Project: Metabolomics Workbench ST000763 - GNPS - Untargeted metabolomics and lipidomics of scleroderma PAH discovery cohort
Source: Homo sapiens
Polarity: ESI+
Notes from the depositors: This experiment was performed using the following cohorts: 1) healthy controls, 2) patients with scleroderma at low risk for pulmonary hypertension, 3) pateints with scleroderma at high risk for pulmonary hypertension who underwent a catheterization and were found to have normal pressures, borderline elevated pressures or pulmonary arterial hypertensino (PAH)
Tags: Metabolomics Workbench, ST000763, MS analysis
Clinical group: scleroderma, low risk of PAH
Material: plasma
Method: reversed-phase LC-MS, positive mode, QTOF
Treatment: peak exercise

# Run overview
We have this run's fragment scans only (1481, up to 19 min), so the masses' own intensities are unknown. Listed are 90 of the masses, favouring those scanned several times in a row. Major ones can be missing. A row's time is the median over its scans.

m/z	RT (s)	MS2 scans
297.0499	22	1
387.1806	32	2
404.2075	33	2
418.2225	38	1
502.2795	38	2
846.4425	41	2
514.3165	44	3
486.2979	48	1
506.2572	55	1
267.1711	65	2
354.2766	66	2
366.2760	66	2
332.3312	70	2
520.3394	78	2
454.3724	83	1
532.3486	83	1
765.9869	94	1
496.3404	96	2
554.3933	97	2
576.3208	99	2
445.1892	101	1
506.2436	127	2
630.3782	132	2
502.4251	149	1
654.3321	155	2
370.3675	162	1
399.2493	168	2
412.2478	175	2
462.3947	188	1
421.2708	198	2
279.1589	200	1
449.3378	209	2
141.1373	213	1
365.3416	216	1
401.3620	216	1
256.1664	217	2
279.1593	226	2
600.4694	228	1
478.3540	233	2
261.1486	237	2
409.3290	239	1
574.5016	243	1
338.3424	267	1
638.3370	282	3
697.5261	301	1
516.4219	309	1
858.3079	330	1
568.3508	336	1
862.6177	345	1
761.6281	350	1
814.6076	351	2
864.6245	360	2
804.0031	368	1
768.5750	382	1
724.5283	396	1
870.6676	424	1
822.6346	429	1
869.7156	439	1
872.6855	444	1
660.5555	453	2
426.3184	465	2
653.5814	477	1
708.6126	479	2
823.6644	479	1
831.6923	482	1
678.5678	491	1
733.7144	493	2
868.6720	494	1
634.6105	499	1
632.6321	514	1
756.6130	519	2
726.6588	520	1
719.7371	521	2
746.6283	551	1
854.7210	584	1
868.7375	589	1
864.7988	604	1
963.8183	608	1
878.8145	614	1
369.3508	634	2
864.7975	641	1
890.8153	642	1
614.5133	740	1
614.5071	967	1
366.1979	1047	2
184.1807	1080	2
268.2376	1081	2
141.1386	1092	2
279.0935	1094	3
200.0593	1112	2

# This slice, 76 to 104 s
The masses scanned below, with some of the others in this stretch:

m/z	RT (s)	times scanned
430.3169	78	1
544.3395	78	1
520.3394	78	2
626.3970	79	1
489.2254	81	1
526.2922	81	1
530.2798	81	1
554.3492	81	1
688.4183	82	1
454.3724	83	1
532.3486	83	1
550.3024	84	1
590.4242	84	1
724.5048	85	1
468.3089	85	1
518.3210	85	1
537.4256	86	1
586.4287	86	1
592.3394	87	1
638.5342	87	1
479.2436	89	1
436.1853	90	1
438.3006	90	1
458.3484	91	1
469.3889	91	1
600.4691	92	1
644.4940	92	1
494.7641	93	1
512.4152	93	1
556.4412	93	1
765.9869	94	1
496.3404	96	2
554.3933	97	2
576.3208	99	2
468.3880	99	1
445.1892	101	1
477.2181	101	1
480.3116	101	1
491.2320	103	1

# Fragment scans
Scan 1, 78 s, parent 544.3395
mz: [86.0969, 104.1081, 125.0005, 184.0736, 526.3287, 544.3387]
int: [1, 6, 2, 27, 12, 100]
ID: lysophosphatidylcholine; LPC 20:4; C28H50NO7P; [M+H]+.
Peaks:
- 544.3387: precursor
- 526.3287: C28H49NO6P+ loss of H2O
- 184.0736: C5H15NO4P+
- 125.0005: C2H6O4P+
- 104.1081: C5H14NO+
- 86.0969: C5H12N+

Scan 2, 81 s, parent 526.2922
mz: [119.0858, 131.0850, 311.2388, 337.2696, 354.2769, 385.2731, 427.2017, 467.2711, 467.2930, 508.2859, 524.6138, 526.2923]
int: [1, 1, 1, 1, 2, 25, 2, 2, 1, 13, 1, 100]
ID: [M+H]+ of LPE 22:6, C27H44NO7P (rule-based lipid annotation).
Peaks:
- 526.2923: precursor
- 508.2859: C27H43NO6P+ loss of H2O
- 427.2017: C25H32O4P+
- 385.2731: C25H37O3+
- 311.2388: C22H31O+
- 131.0850: C10H11+

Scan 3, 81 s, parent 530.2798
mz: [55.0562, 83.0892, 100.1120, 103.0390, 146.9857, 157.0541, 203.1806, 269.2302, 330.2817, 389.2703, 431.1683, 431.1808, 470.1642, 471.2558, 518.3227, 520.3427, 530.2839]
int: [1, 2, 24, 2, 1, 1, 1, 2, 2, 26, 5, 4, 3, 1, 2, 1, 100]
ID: Fragments with one fitting formula: 103.0390 C4H7O3+, 100.1120 C6H14N+. No formula scored well. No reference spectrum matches.

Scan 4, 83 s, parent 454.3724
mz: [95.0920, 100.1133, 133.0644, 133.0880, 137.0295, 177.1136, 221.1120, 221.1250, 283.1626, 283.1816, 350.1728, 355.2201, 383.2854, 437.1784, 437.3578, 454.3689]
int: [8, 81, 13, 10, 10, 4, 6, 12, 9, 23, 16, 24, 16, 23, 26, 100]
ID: Ion formula C23H52NO7+; adduct and structure open. A better scan would help confirm this.

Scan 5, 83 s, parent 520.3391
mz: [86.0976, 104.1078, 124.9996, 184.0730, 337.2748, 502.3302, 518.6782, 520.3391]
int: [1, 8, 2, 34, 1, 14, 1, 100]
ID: Fragments are those of a lysophosphatidylcholine. Mass fits LPC 18:2, C26H50NO7P, as [M+H]+.
Peaks:
- 520.3391: precursor
- 502.3302: C26H49NO6P+ loss of H2O
- 337.2748: C21H37O3+
- 184.0730: C5H15NO4P+
- 124.9996: C2H6O4P+
- 104.1078: C5H14NO+
- 86.0976: C5H12N+

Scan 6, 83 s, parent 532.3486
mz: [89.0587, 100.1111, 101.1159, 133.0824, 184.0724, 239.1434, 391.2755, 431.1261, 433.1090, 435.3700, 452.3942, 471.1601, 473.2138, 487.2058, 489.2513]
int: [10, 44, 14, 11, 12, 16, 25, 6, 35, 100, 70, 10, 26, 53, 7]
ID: Mass differences fit SO3 to 452.3942. Fragments with one fitting formula: 100.1111 C6H14N+. No formula scored well. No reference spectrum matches.

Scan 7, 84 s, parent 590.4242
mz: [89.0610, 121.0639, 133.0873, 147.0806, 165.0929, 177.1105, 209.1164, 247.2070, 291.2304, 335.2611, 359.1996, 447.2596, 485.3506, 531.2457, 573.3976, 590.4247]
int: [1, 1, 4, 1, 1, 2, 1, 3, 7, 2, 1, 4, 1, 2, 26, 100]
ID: C31H60NO9+; most likely C31H56O9 as [M+NH4]+. No structure assigned. Likely class: Phenol ethers.
Peaks:
- 590.4247: precursor
- 573.3976: C31H57O9+ loss of NH3
- 447.2596: C22H39O9+
- 291.2304: C19H31O2+
- 247.2070: C17H27O+
Possible structures for C31H56O9 [M+NH4]+ (probability):
- CCCCCCCCCc1ccc(OCCOCCOCCOCCOCCOCCOCCOCCO)cc1: 0.43
- CCCCCCC(C)(C)c1ccc(OCCOCCOCCOCCOCCOCCOCCOCCO)cc1: 0.11
- CCCCC(CCCC)c1ccc(OCCOCCOCCOCCOCCOCCOCCOCCO)cc1: 0.04
- CCC(C)CCC(CC)c1ccc(OCCOCCOCCOCCOCCOCCOCCOCCO)cc1: 0.04
- none of these: 0.38

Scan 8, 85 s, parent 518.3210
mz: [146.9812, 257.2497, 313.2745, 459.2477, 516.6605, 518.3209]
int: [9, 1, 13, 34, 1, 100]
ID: Tentatively the lipid LPC 16:0 (C24H50NO7P, [M+Na]+).
Peaks:
- 518.3209: precursor
- 459.2477: C21H41NaO7P+ loss of C3H9N
- 313.2745: C19H37O3+
- 146.9812: C2H5NaO4P+

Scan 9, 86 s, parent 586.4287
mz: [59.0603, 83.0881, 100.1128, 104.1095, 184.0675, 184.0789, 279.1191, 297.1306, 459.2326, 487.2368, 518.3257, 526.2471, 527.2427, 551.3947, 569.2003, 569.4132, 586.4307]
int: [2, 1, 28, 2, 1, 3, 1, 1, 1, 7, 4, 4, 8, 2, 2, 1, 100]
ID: Fragments with one fitting formula: 100.1128 C6H14N+, 59.0603 C2H7N2+. No formula scored well. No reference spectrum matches.

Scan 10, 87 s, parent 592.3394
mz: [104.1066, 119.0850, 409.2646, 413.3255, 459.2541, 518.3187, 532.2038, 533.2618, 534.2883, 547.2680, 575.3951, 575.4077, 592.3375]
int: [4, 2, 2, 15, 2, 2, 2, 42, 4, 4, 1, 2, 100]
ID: C30H52NNaO7P+; most likely C30H52NO7P as [M+Na]+. No structure assigned.
Peaks:
- 592.3375: precursor
- 533.2618: C27H43NaO7P+ loss of C3H9N
- 119.0850: C9H11+
- 104.1066: C5H14NO+

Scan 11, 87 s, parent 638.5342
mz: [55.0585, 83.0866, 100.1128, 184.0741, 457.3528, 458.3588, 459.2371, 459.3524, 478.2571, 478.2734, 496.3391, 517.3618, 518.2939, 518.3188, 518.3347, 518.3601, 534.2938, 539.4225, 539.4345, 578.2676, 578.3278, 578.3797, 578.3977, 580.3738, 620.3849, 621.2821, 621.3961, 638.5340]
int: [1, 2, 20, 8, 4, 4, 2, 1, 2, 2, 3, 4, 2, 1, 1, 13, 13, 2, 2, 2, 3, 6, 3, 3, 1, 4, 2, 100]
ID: Fragments with one fitting formula: 100.1128 C6H14N+, 83.0866 C6H11+. No formula scored well. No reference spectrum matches.

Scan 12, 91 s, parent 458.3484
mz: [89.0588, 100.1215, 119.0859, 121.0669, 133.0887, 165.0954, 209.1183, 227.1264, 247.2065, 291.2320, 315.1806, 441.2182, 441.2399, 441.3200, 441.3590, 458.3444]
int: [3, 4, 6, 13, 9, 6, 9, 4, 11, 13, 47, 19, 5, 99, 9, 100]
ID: Tentative formulas, best first: C25H48NO6+, score 0.72. Top candidate: [M+NH4]+ of C25H44O6. Assuming C25H48NO6+: fragment formulas: 441.3200 C25H45O6+, 315.1806 C16H27O6+, 247.2065 C17H27O+, 209.1183 C12H17O3+, 119.0859 C9H11+. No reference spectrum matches.

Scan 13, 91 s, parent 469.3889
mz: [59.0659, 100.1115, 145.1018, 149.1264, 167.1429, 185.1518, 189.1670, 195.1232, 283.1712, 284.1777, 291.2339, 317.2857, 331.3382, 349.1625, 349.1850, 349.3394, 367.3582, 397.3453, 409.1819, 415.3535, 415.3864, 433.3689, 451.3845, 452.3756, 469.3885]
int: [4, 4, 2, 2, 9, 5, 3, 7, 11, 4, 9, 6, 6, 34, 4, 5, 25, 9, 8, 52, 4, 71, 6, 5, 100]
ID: Ion formula probably C28H53O5+. A better scan would help confirm this.

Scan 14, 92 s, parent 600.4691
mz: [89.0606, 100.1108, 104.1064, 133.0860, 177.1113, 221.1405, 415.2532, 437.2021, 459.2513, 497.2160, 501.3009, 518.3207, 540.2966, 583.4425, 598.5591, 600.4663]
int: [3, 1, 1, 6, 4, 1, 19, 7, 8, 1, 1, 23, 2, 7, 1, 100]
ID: Ion formula C30H66NO10+; adduct and structure open. Likely class: Organooxygen compounds.
Peaks:
- 600.4663: precursor
- 583.4425: C30H63O10+ loss of NH3
- 415.2532: C18H39O10+
- 177.1113: C8H17O4+
- 133.0860: C6H13O3+
- 89.0606: C4H9O2+

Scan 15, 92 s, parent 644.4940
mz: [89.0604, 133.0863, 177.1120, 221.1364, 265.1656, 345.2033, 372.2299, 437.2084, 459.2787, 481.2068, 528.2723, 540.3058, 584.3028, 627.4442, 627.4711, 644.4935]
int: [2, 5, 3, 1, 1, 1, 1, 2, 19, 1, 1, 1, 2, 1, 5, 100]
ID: Tentatively CCCCCCCCCCCCOCCOCCOCCOCCOCCOCCOCCOCCOCCOCCO or a related isomer (C32H66O11, [M+NH4]+).
Peaks:
- 644.4935: precursor
- 627.4711: C32H67O11+ loss of NH3
- 459.2787: C20H43O11+
- 265.1656: C12H25O6+
- 177.1120: C8H17O4+
- 133.0863: C6H13O3+
- 89.0604: C4H9O2+
Possible structures for C32H66O11 [M+NH4]+ (probability):
- CCCCCCCCCCCCOCCOCCOCCOCCOCCOCCOCCOCCOCCOCCO: 0.26
- CCCCCCCCCCC(C)OCCOCCOCCOCCOCCOCCOCCOCCOCCOCCO (in silico): 0.03
- none of these: 0.71

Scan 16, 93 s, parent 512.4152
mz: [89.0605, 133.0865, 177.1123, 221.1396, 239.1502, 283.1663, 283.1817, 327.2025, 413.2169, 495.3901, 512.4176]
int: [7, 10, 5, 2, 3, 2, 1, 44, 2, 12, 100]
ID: C26H58NO8+; most likely C26H54O8 as [M+NH4]+. No structure assigned.
Peaks:
- 512.4176: precursor
- 495.3901: C26H55O8+ loss of NH3
- 327.2025: C14H31O8+
- 239.1502: C10H23O6+
- 221.1396: C10H21O5+
- 177.1123: C8H17O4+
- 133.0865: C6H13O3+
- 89.0605: C4H9O2+
Possible structures for C26H54O8 [M+NH4]+ (probability):
- Dodecylheptaglycol, CCCCCCCCCCCCOCCOCCOCCOCCOCCOCCOCCO: 0.18
- CCCCCCCCCCC(C)OCCOCCOCCOCCOCCOCCOCCO (in silico): 0.07
- CCCCCCCC(CCCC)OCCOCCOCCOCCOCCOCCOCCO: 0.06
- none of these: 0.69

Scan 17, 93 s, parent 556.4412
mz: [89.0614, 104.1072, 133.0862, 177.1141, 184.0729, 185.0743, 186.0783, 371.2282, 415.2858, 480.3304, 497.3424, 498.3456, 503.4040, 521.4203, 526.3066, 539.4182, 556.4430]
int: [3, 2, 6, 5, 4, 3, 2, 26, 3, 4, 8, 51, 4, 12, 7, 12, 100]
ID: Ion formula C28H62NO9+; adduct and structure open.

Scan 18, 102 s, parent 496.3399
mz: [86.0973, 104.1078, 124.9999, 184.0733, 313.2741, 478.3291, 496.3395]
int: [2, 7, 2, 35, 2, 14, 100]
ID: [M+H]+ of LPC 16:0, C24H50NO7P (rule-based lipid annotation).
Peaks:
- 496.3395: precursor
- 478.3291: C24H49NO6P+ loss of H2O
- 313.2741: C19H37O3+
- 184.0733: C5H15NO4P+
- 124.9999: C2H6O4P+
- 104.1078: C5H14NO+
- 86.0973: C5H12N+

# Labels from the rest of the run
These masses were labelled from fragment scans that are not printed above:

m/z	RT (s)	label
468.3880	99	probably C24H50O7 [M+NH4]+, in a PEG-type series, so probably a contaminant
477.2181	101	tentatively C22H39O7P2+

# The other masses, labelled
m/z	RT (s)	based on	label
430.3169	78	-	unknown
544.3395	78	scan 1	LPC 20:4, C28H50NO7P [M+H]+
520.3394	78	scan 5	LPC 18:2, C26H50NO7P [M+H]+
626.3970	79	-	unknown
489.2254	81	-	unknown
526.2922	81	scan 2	LPE 22:6, C27H44NO7P [M+H]+
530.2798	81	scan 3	unknown
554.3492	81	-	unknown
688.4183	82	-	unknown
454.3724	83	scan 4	probably C23H52NO7+
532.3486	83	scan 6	unknown
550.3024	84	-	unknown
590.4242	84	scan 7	probably C31H56O9 [M+NH4]+
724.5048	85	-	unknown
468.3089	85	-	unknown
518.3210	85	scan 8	tentatively LPC 16:0, C24H50NO7P [M+Na]+
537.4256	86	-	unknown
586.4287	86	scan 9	unknown
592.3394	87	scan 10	probably C30H52NO7P [M+Na]+
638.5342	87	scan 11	unknown
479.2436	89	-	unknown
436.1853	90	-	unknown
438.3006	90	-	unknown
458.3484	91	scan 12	unknown
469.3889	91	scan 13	tentatively C28H53O5+
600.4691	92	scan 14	C30H66NO10+, in a PEG-type series, so probably a contaminant
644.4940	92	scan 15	tentatively CCCCCCCCCCCCOCCOCCOCCOCCOCCOCCOCCOCCOCCOCCO or an isomer, C32H66O11 [M+NH4]+, usually a lab contaminant
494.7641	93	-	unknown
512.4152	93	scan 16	probably C26H54O8 [M+NH4]+, in a PEG-type series, so probably a contaminant
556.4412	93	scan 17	probably C28H62NO9+, in a PEG-type series, so probably a contaminant
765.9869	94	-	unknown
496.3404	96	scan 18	LPC 16:0, C24H50NO7P [M+H]+
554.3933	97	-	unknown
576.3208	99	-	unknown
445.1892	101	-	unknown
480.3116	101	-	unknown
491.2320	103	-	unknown